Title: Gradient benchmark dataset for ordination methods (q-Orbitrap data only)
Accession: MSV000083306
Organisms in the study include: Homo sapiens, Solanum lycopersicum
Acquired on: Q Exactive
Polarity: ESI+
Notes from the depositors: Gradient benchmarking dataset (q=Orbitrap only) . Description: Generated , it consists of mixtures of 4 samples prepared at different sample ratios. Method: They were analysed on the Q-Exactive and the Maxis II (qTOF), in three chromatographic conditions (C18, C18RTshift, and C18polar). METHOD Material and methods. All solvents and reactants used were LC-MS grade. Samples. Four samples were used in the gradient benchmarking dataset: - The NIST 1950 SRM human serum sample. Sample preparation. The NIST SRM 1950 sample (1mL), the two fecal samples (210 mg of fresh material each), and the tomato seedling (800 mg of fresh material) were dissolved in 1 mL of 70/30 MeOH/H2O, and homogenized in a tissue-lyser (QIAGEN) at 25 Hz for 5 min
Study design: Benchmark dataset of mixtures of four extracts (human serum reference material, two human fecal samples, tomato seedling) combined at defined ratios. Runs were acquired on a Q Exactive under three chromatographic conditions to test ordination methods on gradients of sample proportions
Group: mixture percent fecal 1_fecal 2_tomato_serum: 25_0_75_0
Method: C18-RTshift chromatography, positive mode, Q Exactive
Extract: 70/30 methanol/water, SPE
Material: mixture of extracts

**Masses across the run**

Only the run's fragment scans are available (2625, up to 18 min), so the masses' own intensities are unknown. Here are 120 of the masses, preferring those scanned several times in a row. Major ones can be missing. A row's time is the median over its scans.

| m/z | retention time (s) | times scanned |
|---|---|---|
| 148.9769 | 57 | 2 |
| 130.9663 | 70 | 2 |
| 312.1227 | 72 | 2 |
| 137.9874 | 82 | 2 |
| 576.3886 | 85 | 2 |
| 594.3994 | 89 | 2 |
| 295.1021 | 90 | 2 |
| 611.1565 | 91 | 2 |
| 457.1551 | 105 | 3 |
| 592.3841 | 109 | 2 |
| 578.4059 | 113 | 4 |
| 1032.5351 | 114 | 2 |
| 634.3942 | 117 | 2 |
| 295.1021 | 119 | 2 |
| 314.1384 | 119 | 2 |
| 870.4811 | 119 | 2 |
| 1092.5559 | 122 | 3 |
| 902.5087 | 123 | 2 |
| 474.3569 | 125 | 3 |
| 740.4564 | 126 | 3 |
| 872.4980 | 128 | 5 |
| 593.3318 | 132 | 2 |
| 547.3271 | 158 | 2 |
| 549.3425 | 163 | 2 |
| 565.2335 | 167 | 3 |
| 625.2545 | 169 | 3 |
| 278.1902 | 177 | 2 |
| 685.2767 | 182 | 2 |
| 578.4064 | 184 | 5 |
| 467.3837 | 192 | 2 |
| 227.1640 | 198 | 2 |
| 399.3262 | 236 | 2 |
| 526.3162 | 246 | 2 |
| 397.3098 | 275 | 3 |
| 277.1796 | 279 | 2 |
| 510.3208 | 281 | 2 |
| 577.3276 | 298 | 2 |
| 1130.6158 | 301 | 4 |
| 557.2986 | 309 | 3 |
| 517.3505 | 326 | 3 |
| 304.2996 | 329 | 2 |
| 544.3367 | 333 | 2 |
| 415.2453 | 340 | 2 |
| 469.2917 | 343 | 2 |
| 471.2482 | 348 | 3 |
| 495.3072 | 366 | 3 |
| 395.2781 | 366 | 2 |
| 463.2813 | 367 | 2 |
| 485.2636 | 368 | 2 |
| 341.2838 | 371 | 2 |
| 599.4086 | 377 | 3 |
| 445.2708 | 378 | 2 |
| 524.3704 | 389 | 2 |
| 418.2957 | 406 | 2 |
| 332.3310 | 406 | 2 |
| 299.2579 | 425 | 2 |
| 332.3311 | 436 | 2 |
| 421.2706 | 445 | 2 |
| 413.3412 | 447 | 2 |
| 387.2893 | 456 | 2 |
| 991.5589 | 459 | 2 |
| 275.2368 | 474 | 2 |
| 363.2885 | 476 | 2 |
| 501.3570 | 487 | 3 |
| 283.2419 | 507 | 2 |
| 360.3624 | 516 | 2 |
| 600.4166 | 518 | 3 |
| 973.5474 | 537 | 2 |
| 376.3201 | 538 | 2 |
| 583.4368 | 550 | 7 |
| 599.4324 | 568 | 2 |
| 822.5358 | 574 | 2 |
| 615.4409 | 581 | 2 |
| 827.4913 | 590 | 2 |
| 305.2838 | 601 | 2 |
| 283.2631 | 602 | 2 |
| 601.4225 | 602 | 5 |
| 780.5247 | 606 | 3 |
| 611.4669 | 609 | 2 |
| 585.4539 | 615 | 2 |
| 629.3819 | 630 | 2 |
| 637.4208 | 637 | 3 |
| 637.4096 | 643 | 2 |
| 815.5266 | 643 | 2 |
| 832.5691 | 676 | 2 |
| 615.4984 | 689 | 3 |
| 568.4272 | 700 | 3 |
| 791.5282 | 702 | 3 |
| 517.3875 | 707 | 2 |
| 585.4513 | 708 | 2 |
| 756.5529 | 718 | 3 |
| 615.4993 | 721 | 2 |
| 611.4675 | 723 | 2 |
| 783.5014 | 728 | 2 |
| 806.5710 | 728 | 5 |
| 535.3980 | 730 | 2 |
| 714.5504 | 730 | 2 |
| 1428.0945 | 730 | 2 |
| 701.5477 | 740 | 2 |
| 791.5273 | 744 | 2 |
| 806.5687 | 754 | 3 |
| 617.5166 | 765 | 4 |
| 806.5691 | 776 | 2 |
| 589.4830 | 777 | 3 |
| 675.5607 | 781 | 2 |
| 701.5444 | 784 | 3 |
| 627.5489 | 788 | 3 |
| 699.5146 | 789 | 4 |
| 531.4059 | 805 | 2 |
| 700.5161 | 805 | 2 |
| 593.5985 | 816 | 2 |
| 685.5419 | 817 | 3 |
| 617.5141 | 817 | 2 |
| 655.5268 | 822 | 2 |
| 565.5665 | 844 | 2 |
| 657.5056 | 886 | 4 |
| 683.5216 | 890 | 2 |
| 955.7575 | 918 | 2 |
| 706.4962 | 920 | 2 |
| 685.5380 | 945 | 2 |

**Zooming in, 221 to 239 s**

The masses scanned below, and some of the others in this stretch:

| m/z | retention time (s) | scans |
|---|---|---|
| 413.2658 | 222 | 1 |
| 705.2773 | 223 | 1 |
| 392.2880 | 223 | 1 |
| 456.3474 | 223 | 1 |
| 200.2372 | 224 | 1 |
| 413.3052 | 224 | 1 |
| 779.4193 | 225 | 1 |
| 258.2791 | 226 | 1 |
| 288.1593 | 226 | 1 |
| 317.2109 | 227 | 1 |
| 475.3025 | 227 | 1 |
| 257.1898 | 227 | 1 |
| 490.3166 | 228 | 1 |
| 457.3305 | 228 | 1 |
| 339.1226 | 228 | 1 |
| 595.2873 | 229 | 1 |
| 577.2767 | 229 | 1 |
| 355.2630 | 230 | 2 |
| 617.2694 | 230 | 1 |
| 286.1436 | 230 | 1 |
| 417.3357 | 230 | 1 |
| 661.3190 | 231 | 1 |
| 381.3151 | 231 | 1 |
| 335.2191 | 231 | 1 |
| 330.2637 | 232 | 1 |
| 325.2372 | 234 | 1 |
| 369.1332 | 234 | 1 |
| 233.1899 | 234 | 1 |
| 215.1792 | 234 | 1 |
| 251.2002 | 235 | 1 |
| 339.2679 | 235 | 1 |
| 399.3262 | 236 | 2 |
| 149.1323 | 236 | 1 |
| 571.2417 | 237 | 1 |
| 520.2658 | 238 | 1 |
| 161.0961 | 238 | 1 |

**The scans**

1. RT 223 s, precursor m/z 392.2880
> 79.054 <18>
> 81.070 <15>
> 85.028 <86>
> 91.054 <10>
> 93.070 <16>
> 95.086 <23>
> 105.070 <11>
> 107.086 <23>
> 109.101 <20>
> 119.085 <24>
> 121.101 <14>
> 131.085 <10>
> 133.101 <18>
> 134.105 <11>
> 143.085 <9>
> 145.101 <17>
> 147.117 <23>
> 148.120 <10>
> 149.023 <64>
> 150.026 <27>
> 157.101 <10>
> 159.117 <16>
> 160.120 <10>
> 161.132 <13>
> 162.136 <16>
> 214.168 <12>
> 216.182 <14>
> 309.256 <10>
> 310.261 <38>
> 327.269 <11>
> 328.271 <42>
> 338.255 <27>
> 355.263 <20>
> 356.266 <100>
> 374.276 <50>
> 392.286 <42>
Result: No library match. Candidate ion formulas, none certain: C20H39N3NaO3+ 0.17. Mass differences fit H2O to 374.276, 2 H2O to 356.266, 3 H2O to 338.255, CH2O2 + H2O to 328.271. Low-mass fragments fit 161.132 C12H17+, 159.117 C12H15+, 157.101 C12H13+, 145.101 C11H13+, 143.085 C11H11+, 119.085 C9H11+, 109.101 C8H13+, 107.086 C8H11+, 105.070 C8H9+, 95.086 C7H11+, 93.070 C7H9+, 91.054 C7H7+, 85.028 C4H5O2+, 81.070 C6H9+, 79.054 C6H7+.

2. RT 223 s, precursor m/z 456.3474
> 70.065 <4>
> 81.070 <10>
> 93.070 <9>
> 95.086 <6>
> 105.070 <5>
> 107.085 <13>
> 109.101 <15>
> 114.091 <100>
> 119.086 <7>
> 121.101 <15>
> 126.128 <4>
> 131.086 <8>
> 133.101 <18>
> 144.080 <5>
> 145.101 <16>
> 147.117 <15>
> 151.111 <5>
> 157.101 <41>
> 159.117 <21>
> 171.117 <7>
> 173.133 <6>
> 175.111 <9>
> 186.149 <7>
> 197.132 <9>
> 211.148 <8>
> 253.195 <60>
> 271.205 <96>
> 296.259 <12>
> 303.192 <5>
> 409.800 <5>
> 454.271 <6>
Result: [M+H]+ of C29H45NO3; best candidate, uncertain: N-Acetylsolasodine, CC(=O)N1CC(C)CCC12OC1CC3C4CC=C5CC(O)CCC5(C)C4CCC3(C)C1C2C. Estimated probability 0.55. Likely class: Steroids and steroid derivatives.
Structure candidates for C29H45NO3 [M+H]+, most likely first: N-Acetylsolasodine, CC(=O)N1CC(C)CCC12OC1CC3C4CC=C5CC(O)CCC5(C)C4CCC3(C)C1C2C, p=0.55 | CC(=O)NCC(C)CCC1=C(C)C2C(CC3C4CC=C5CC(O)CCC5(C)C4CCC32C)O1, p=0.05 | something else, p=0.40
Peak formulas, by exact mass: 70.065 = C4H8N+ | 81.070 = C6H9+ | 93.070 = C7H9+ | 95.086 = C7H11+ | 105.070 = C8H9+ | 107.085 = C8H11+ | 109.101 = C8H13+ | 114.091 = C6H12NO+ | 119.086 = C9H11+ | 126.128 = C8H16N+ | 131.086 = C10H11+ | 144.080 = C10H10N+ | 145.101 = C11H13+ | 151.111 = C10H15O+ | 157.101 = C12H13+ | 159.117 = C12H15+ | 171.117 = C13H15+ | 173.133 = C13H17+ | 175.111 = C12H15O+ | 186.149 = C10H20NO2+ | 197.132 = C15H17+ | 211.148 = C16H19+ | 253.195 = C19H25+ | 271.205 = C19H27O+ | 296.259 = C18H34NO2+

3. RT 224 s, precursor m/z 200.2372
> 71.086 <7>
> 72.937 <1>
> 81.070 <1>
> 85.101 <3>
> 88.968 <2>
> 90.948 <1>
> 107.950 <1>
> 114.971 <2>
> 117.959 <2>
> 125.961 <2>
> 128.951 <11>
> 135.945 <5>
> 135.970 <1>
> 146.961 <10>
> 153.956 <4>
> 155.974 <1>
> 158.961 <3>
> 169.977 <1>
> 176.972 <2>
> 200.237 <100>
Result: Ion formula probably C13H30N+. The call may need more than this one scan.

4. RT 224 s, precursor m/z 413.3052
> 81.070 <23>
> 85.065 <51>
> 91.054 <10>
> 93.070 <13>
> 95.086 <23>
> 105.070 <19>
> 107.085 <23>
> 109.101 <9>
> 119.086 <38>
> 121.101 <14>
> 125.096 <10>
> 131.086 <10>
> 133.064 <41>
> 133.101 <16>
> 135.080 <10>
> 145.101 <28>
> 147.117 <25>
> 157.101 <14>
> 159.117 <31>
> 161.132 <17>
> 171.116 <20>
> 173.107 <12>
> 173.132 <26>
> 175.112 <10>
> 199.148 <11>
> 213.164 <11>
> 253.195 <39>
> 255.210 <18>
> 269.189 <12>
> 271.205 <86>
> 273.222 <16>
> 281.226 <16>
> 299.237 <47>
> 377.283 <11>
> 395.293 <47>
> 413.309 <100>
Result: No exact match. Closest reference: diosgenin, CC1CCC2(OC1)OC1CC3C4CC=C5CC(O)CCC5(C)C4CCC3(C)C1C2C ([M+H-H2O]+ 397.3101), shifted by +15.9949 (+O). (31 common, 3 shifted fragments) Ion formula C27H41O3+. The link is tentative.
Peak formulas, by exact mass: 81.070 = C6H9+ | 91.054 = C7H7+ | 93.070 = C7H9+ | 95.086 = C7H11+ | 105.070 = C8H9+ | 107.085 = C8H11+ | 109.101 = C8H13+ | 119.086 = C9H11+ | 125.096 = C8H13O+ | 131.086 = C10H11+ | 135.080 = C9H11O+ | 145.101 = C11H13+ | 157.101 = C12H13+ | 159.117 = C12H15+ | 161.132 = C12H17+ | 171.116 = C13H15+ | 173.132 = C13H17+ | 175.112 = C12H15O+ | 199.148 = C15H19+ | 213.164 = C16H21+ | 253.195 = C19H25+ | 269.189 = C19H25O+ | 271.205 = C19H27O+ | 299.237 = C21H31O+ | 395.293 = C27H39O2+ (H2O lost) | 413.309 = C27H41O3+ precursor

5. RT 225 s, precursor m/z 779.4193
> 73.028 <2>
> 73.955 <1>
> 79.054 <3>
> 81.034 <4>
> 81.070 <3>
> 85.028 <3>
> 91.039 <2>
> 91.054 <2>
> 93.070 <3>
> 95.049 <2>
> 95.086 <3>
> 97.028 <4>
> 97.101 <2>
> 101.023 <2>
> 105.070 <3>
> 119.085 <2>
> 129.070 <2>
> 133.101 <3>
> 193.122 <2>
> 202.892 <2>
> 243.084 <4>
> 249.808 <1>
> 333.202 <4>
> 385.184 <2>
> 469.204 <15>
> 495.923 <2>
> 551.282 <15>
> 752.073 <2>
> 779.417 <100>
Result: Ion formula probably C39H64NaO14+. Estimated probability 0.72.
Peak formulas, by exact mass: 73.028 = C3H5O2+ | 79.054 = C6H7+ | 81.034 = C5H5O+ | 81.070 = C6H9+ | 85.028 = C4H5O2+ | 91.039 = C3H7O3+ | 91.054 = C7H7+ | 93.070 = C7H9+ | 95.049 = C6H7O+ | 95.086 = C7H11+ | 97.028 = C5H5O2+ | 97.101 = C7H13+ | 101.023 = C4H5O3+ | 105.070 = C8H9+ | 119.085 = C9H11+ | 129.070 = C10H9+ | 193.122 = C12H17O2+ | 243.084 = C9H16NaO6+ | 385.184 = C17H30NaO8+ | 469.204 = C21H34NaO10+ | 551.282 = C27H44NaO10+ | 779.417 = C39H64NaO14+ precursor

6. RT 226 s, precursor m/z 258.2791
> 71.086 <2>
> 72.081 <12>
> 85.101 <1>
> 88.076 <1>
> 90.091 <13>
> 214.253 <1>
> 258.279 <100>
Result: The ion is C16H36NO+. Estimated probability 1.00. Likely class: Organonitrogen compounds.
Peak formulas, by exact mass: 71.086 = C5H11+ | 72.081 = C4H10N+ | 85.101 = C6H13+ | 88.076 = C4H10NO+ | 90.091 = C4H12NO+ | 214.253 = C14H32N+ (C2H4O lost) | 258.279 = C16H36NO+ precursor

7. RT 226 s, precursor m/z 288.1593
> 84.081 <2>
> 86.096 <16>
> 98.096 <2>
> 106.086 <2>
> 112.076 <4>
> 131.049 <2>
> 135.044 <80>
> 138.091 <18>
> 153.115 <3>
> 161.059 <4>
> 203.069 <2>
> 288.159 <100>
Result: Ion C17H22NO3+, likely [M+H]+ of C17H21NO3; structure open. Estimated probability 1.00. Likely class: Benzodioxoles.
Peak formulas, by exact mass: 86.096 = C5H12N+ | 112.076 = C6H10NO+ | 135.044 = C8H7O2+ | 138.091 = C8H12NO+ | 161.059 = C10H9O2+ | 288.159 = C17H22NO3+ precursor

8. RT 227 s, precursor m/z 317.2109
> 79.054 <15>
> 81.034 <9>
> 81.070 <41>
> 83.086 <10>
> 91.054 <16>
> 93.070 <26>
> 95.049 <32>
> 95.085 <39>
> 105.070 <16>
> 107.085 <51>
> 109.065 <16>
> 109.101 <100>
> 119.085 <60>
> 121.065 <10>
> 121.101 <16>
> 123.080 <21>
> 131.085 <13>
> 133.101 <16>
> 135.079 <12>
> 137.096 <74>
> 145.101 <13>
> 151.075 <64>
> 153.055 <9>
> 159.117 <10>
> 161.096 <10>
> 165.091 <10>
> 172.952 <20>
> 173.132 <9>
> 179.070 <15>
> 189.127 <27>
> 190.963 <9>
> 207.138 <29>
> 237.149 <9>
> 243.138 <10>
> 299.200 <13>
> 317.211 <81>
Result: Ion C20H29O3+, likely [M+H]+ of C20H28O3; structure open. Estimated probability 0.79.
Structure candidates for C20H28O3 [M+H]+, most likely first: hydroxyretinoate, CC(C=CC1=C(C)C(O)CCC1(C)C)=CC=CC(C)=CC(=O)O, p=0.09 | CC(C=CC1=C(C)C(=O)C(O)CC1(C)C)=CC=CC(C)=CCO, p=0.07 | CC(C=CC=C(C)C=CC(=O)C1(C)CC(O)CC1(C)C)=CC=O, p=0.05 | CC(C=CC=C(C)C=CC12OC1(C)CC(O)CC2(C)C)=CC=O (in silico), p=0.03 | something else, p=0.76
Peak formulas, by exact mass: 79.054 = C6H7+ | 81.034 = C5H5O+ | 81.070 = C6H9+ | 83.086 = C6H11+ | 91.054 = C7H7+ | 93.070 = C7H9+ | 95.049 = C6H7O+ | 95.085 = C7H11+ | 105.070 = C8H9+ | 107.085 = C8H11+ | 109.065 = C7H9O+ | 109.101 = C8H13+ | 119.085 = C9H11+ | 121.065 = C8H9O+ | 123.080 = C8H11O+ | 131.085 = C10H11+ | 135.079 = C9H11O+ | 137.096 = C9H13O+ | 145.101 = C11H13+ | 151.075 = C9H11O2+ | 153.055 = C8H9O3+ | 159.117 = C12H15+ | 161.096 = C11H13O+ | 165.091 = C10H13O2+ | 173.132 = C13H17+ | 179.070 = C10H11O3+ | 189.127 = C13H17O+ | 207.138 = C13H19O2+ | 237.149 = C14H21O3+ (C6H8 lost) | 243.138 = C16H19O2+ (C4H10O lost) | 299.200 = C20H27O2+ (H2O lost) | 317.211 = C20H29O3+ precursor

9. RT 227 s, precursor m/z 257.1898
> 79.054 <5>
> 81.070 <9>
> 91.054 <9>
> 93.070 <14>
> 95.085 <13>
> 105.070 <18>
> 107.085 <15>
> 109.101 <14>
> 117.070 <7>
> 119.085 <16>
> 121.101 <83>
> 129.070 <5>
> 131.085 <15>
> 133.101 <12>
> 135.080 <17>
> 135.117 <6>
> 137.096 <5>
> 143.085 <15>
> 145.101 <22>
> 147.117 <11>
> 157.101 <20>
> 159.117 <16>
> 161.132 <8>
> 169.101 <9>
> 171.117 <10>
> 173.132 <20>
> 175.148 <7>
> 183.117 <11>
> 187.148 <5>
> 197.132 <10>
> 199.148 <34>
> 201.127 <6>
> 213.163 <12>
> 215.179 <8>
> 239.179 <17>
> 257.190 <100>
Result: The ion is C18H25O+. Estimated probability 1.00. Likely class: Prenol lipids.
Peak formulas, by exact mass: 79.054 = C6H7+ | 81.070 = C6H9+ | 91.054 = C7H7+ | 93.070 = C7H9+ | 95.085 = C7H11+ | 105.070 = C8H9+ | 107.085 = C8H11+ | 109.101 = C8H13+ | 117.070 = C9H9+ | 119.085 = C9H11+ | 129.070 = C10H9+ | 131.085 = C10H11+ | 135.080 = C9H11O+ | 137.096 = C9H13O+ | 143.085 = C11H11+ | 145.101 = C11H13+ | 157.101 = C12H13+ | 159.117 = C12H15+ (C6H10O lost) | 161.132 = C12H17+ (C6H8O lost) | 169.101 = C13H13+ (C5H12O lost) | 171.117 = C13H15+ (C5H10O lost) | 173.132 = C13H17+ (C5H8O lost) | 175.148 = C13H19+ (C5H6O lost) | 183.117 = C14H15+ (C4H10O lost) | 187.148 = C14H19+ (C4H6O lost) | 197.132 = C15H17+ (C3H8O lost) | 199.148 = C15H19+ (C3H6O lost) | 201.127 = C14H17O+ (C4H8 lost) | 213.163 = C16H21+ (C2H4O lost) | 215.179 = C16H23+ (C2H2O lost) | 239.179 = C18H23+ (H2O lost) | 257.190 = C18H25O+ precursor

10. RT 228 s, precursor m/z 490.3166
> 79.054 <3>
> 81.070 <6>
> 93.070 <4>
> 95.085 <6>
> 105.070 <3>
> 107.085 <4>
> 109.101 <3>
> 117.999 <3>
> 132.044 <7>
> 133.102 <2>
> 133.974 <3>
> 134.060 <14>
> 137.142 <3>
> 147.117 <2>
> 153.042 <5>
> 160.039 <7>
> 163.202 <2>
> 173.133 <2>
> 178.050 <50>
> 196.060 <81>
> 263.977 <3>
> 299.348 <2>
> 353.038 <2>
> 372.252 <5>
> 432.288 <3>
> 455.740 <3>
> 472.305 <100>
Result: Level 4: C28H44NO6+.
Peak formulas, by exact mass: 81.070 = C6H9+ | 93.070 = C7H9+ | 95.085 = C7H11+ | 132.044 = C8H6NO+ | 134.060 = C8H8NO+ | 160.039 = C9H6NO2+ | 178.050 = C9H8NO3+ | 196.060 = C9H10NO4+ | 372.252 = C23H34NO3+ | 472.305 = C28H42NO5+ (H2O lost)

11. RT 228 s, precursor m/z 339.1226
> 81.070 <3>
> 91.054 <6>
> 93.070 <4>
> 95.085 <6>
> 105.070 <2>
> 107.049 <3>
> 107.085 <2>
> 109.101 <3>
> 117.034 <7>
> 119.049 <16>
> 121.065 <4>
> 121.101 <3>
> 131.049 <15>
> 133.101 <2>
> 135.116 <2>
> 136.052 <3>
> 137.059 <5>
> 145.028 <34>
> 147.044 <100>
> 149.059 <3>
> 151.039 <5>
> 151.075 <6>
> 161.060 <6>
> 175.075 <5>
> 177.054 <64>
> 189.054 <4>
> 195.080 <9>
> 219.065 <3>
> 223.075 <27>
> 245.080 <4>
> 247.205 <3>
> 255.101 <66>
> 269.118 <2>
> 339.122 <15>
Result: Neutral formula C20H18O5 ([M+H]+); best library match Demethoxycurcumin, SMILES COc1cc(C=CC(=O)CC(=O)C=Cc2ccc(O)cc2)ccc1O. Class: Phenylpropanoids and polyketides / Diarylheptanoids.
Peak formulas, by exact mass: 107.049 = C7H7O+ | 117.034 = C8H5O+ | 119.049 = C8H7O+ (piece *C=Cc1ccc(O)cc1) | 121.065 = C8H9O+ (piece *C=Cc1ccc(O)cc1) | 131.049 = C9H7O+ | 137.059 = C8H9O2+ | 145.028 = C9H5O2+ | 147.044 = C9H7O2+ coumaroyl acylium | 149.059 = C9H9O2+ | 151.039 = C8H7O3+ | 151.075 = C9H11O2+ | 161.060 = C10H9O2+ (piece *CC(=O)C=Cc1ccc(O)cc1) | 175.075 = C11H11O2+ | 177.054 = C10H9O3+ feruloyl acylium | 189.054 = C11H9O3+ | 195.080 = C14H11O+ | 219.065 = C12H11O4+ (piece *C(=O)CC(=O)C=Cc1ccc(O)c(OC)c1) | 223.075 = C15H11O2+ | 255.101 = C16H15O3+ (C4H4O2 lost) | 269.118 = C17H17O3+ (C3H2O2 lost) | 339.122 = C20H19O5+ precursor

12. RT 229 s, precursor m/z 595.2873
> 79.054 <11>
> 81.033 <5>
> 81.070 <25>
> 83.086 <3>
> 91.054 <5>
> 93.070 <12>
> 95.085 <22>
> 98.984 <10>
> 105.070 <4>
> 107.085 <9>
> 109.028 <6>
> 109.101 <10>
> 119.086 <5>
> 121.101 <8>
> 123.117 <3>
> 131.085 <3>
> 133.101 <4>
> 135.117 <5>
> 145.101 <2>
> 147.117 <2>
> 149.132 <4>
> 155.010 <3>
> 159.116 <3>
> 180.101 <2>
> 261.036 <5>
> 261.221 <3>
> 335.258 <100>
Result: [M+H]+ of LPI 18:3, C27H47O12P. Estimated probability 0.92.
Peak formulas, by exact mass: 79.054 = C6H7+ | 81.033 = C5H5O+ | 81.070 = C6H9+ | 91.054 = C7H7+ | 93.070 = C7H9+ | 95.085 = C7H11+ | 98.984 = H4O4P+ | 105.070 = C8H9+ | 107.085 = C8H11+ | 109.028 = C6H5O2+ | 109.101 = C8H13+ | 119.086 = C9H11+ | 261.036 = C6H14O9P+ | 335.258 = C21H35O3+

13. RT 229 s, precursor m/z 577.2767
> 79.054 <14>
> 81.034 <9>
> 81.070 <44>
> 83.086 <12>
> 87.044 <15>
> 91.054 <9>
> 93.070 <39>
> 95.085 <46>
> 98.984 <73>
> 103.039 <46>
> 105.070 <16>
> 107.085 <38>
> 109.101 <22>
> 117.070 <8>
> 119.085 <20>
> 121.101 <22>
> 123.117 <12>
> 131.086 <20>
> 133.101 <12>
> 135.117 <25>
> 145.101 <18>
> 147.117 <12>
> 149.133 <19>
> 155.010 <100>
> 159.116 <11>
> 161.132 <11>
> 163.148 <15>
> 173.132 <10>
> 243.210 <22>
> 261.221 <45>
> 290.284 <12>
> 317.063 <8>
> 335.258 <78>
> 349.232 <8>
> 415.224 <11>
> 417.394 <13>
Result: Appears at about the same time as scan 12, and together they fit one molecule, C27H47O12P, as [M+H]+ there and [M+H-H2O]+ here. That would make the ion C27H46O11P+.
Peak formulas, by exact mass: 79.054 = C6H7+ | 81.034 = C5H5O+ | 81.070 = C6H9+ | 83.086 = C6H11+ | 87.044 = C4H7O2+ | 91.054 = C7H7+ | 93.070 = C7H9+ | 95.085 = C7H11+ | 98.984 = H4O4P+ | 103.039 = C4H7O3+ | 105.070 = C8H9+ | 107.085 = C8H11+ | 109.101 = C8H13+ | 117.070 = C9H9+ | 119.085 = C9H11+ | 131.086 = C10H11+ | 145.101 = C11H13+ | 149.133 = C11H17+ | 155.010 = C3H8O5P+ | 159.116 = C12H15+ | 161.132 = C12H17+ | 163.148 = C12H19+ | 173.132 = C13H17+ | 243.210 = C18H27+ | 261.221 = C18H29O+ | 317.063 = C9H18O10P+ | 335.258 = C21H35O3+ | 415.224 = C21H36O6P+

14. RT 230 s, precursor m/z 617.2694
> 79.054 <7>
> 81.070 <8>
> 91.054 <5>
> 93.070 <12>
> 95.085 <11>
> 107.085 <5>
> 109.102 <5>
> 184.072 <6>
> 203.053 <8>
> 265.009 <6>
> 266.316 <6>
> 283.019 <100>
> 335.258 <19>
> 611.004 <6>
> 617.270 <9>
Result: Elutes with scan 12, and the two masses fit one molecule, C27H47O12P, as [M+H]+ there and [M+Na]+ here. A weak lead: LPI 18:3, C27H47O12P, [M+Na]+. Estimated probability 0.65.
Peak formulas, by exact mass: 79.054 = C6H7+ | 81.070 = C6H9+ | 91.054 = C7H7+ | 93.070 = C7H9+ | 95.085 = C7H11+ | 107.085 = C8H11+ | 109.102 = C8H13+ | 203.053 = C6H12NaO6+ | 283.019 = C6H13NaO9P+ | 335.258 = C21H35O3+ | 617.270 = C27H47NaO12P+ precursor

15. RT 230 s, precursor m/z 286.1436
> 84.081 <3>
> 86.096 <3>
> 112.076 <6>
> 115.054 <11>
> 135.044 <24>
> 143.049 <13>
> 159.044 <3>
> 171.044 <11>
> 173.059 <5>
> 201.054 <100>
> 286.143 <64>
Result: Level 2: Piperine | C17H19NO3 | [M+H]+ | c1cc2c(cc1C=CC=CC(=O)N1CCCCC1)OCO2. Class: Alkaloids and derivatives.
Peak formulas, by exact mass: 84.081 = C5H10N+ tetrahydropyridinium (piperidine type) | 86.096 = C5H12N+ (piece *N1CCCCC1) | 112.076 = C6H10NO+ (piece *C(=O)N1CCCCC1) | 115.054 = C9H7+ | 135.044 = C8H7O2+ | 143.049 = C10H7O+ | 159.044 = C10H7O2+ | 171.044 = C11H7O2+ | 173.059 = C11H9O2+ (piece *C=CC=Cc1ccc2c(c1)OCO2) | 201.054 = C12H9O3+ (piece *C(=O)C=CC=Cc1ccc2c(c1)OCO2) | 286.143 = C17H20NO3+ precursor

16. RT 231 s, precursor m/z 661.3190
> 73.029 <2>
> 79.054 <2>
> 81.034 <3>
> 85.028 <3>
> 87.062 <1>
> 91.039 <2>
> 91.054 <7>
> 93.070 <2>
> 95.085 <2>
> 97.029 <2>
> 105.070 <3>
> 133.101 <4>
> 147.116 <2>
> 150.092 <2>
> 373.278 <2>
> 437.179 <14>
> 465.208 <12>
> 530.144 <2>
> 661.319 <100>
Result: Ion C33H50NaO12+, likely [M+Na]+ of C33H50O12; structure open. Estimated probability 0.88.
Peak formulas, by exact mass: 73.029 = C3H5O2+ | 79.054 = C6H7+ | 81.034 = C5H5O+ | 85.028 = C4H5O2+ | 91.039 = C3H7O3+ | 91.054 = C7H7+ | 93.070 = C7H9+ | 95.085 = C7H11+ | 97.029 = C5H5O2+ | 105.070 = C8H9+ | 437.179 = C22H29O9+ | 465.208 = C22H34NaO9+ | 661.319 = C33H50NaO12+ precursor

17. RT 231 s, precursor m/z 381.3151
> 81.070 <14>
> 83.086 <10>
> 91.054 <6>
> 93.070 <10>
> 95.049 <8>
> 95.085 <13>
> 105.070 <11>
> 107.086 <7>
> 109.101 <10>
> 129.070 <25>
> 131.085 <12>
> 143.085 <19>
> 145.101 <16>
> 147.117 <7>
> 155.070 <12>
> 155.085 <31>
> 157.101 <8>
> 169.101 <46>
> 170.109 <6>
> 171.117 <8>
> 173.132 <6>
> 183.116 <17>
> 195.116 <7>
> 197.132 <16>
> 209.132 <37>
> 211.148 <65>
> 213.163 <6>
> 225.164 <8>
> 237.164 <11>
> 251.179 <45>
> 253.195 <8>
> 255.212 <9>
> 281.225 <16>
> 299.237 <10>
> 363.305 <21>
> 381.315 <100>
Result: The ion is C27H41O+. Estimated probability 1.00. Likely class: Steroids and steroid derivatives.
Peak formulas, by exact mass: 81.070 = C6H9+ | 83.086 = C6H11+ | 91.054 = C7H7+ | 93.070 = C7H9+ | 95.049 = C6H7O+ | 95.085 = C7H11+ | 105.070 = C8H9+ | 107.086 = C8H11+ | 109.101 = C8H13+ | 129.070 = C10H9+ | 131.085 = C10H11+ | 143.085 = C11H11+ | 145.101 = C11H13+ | 155.085 = C12H11+ | 157.101 = C12H13+ | 169.101 = C13H13+ | 171.117 = C13H15+ | 173.132 = C13H17+ | 183.116 = C14H15+ | 195.116 = C15H15+ | 197.132 = C15H17+ | 209.132 = C16H17+ | 211.148 = C16H19+ | 213.163 = C16H21+ | 225.164 = C17H21+ | 237.164 = C18H21+ | 251.179 = C19H23+ | 253.195 = C19H25+ | 299.237 = C21H31O+ (C6H10 lost) | 363.305 = C27H39+ (H2O lost) | 381.315 = C27H41O+ precursor

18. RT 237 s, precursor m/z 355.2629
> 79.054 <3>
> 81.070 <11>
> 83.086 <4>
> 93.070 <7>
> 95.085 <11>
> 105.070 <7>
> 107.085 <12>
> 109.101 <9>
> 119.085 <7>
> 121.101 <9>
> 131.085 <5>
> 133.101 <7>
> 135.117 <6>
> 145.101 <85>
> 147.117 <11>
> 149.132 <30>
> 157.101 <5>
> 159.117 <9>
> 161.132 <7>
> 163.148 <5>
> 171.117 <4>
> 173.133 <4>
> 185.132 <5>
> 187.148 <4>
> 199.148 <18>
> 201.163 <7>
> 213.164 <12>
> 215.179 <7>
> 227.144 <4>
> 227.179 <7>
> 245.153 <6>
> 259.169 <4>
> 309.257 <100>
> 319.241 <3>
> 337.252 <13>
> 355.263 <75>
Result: The ion is C24H35O2+. Estimated probability 1.00. Likely class: Steroids and steroid derivatives.
Peak formulas, by exact mass: 81.070 = C6H9+ | 83.086 = C6H11+ | 93.070 = C7H9+ | 95.085 = C7H11+ | 105.070 = C8H9+ | 107.085 = C8H11+ | 109.101 = C8H13+ | 119.085 = C9H11+ | 131.085 = C10H11+ | 145.101 = C11H13+ | 149.132 = C11H17+ | 157.101 = C12H13+ | 159.117 = C12H15+ | 161.132 = C12H17+ | 163.148 = C12H19+ | 171.117 = C13H15+ | 173.133 = C13H17+ | 185.132 = C14H17+ | 187.148 = C14H19+ | 199.148 = C15H19+ | 201.163 = C15H21+ | 213.164 = C16H21+ | 215.179 = C16H23+ | 227.179 = C17H23+ | 245.153 = C16H21O2+ | 259.169 = C17H23O2+ (C7H12 lost) | 309.257 = C23H33+ (CH2O2 lost) | 337.252 = C24H33O+ (H2O lost) | 355.263 = C24H35O2+ precursor

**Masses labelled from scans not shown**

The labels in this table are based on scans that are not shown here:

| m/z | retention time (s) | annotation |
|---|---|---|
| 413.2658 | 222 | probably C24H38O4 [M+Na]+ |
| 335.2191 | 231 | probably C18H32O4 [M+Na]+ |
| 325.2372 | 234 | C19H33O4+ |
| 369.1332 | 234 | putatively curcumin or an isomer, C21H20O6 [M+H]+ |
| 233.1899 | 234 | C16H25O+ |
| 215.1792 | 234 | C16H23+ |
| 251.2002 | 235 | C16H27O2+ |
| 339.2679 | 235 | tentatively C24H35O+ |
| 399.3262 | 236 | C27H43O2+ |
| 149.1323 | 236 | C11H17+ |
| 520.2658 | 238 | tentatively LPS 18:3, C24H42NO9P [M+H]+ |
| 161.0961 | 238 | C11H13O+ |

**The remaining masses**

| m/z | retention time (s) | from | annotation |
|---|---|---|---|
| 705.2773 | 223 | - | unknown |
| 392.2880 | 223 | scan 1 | unknown |
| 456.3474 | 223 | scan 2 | tentatively N-Acetylsolasodine, C29H45NO3 [M+H]+ |
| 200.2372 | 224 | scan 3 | tentatively C13H30N+ |
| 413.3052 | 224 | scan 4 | C27H41O3+ |
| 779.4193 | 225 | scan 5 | tentatively C39H64NaO14+ |
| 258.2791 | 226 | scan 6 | C16H36NO+ |
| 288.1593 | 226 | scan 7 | probably C17H21NO3 [M+H]+ |
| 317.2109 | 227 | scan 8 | probably C20H28O3 [M+H]+ |
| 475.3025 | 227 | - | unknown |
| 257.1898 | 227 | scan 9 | C18H25O+ |
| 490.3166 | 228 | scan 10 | C28H44NO6+ |
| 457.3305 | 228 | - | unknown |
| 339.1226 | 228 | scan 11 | putatively Demethoxycurcumin, C20H18O5 [M+H]+ |
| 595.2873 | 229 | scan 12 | LPI 18:3, C27H47O12P [M+H]+ |
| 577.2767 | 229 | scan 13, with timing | probably [M+H-H2O]+ of the molecule that gives 595.2873 (LPI 18:3) |
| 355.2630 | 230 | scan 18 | C24H35O2+ |
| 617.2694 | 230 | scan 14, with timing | probably [M+Na]+ of the molecule that gives 595.2873 (LPI 18:3) |
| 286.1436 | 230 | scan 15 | putatively Piperine, C17H19NO3 [M+H]+ |
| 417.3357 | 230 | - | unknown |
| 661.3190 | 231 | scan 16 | probably C33H50O12 [M+Na]+ |
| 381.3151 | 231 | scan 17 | C27H41O+ |
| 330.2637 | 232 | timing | probably [M+NH4]+ of the molecule that gives 335.2191 (C18H32O4) |
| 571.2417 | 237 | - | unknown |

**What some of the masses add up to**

- At 229 s, 3 masses probably come from one molecule, LPI 18:3 (C27H47O12P): 595.2873 [M+H]+, 617.2694 [M+Na]+ and 577.2767 [M+H-H2O]+.
- At 231 s, 2 masses probably come from one molecule, C18H32O4: 335.2191 [M+Na]+ and 330.2637 [M+NH4]+.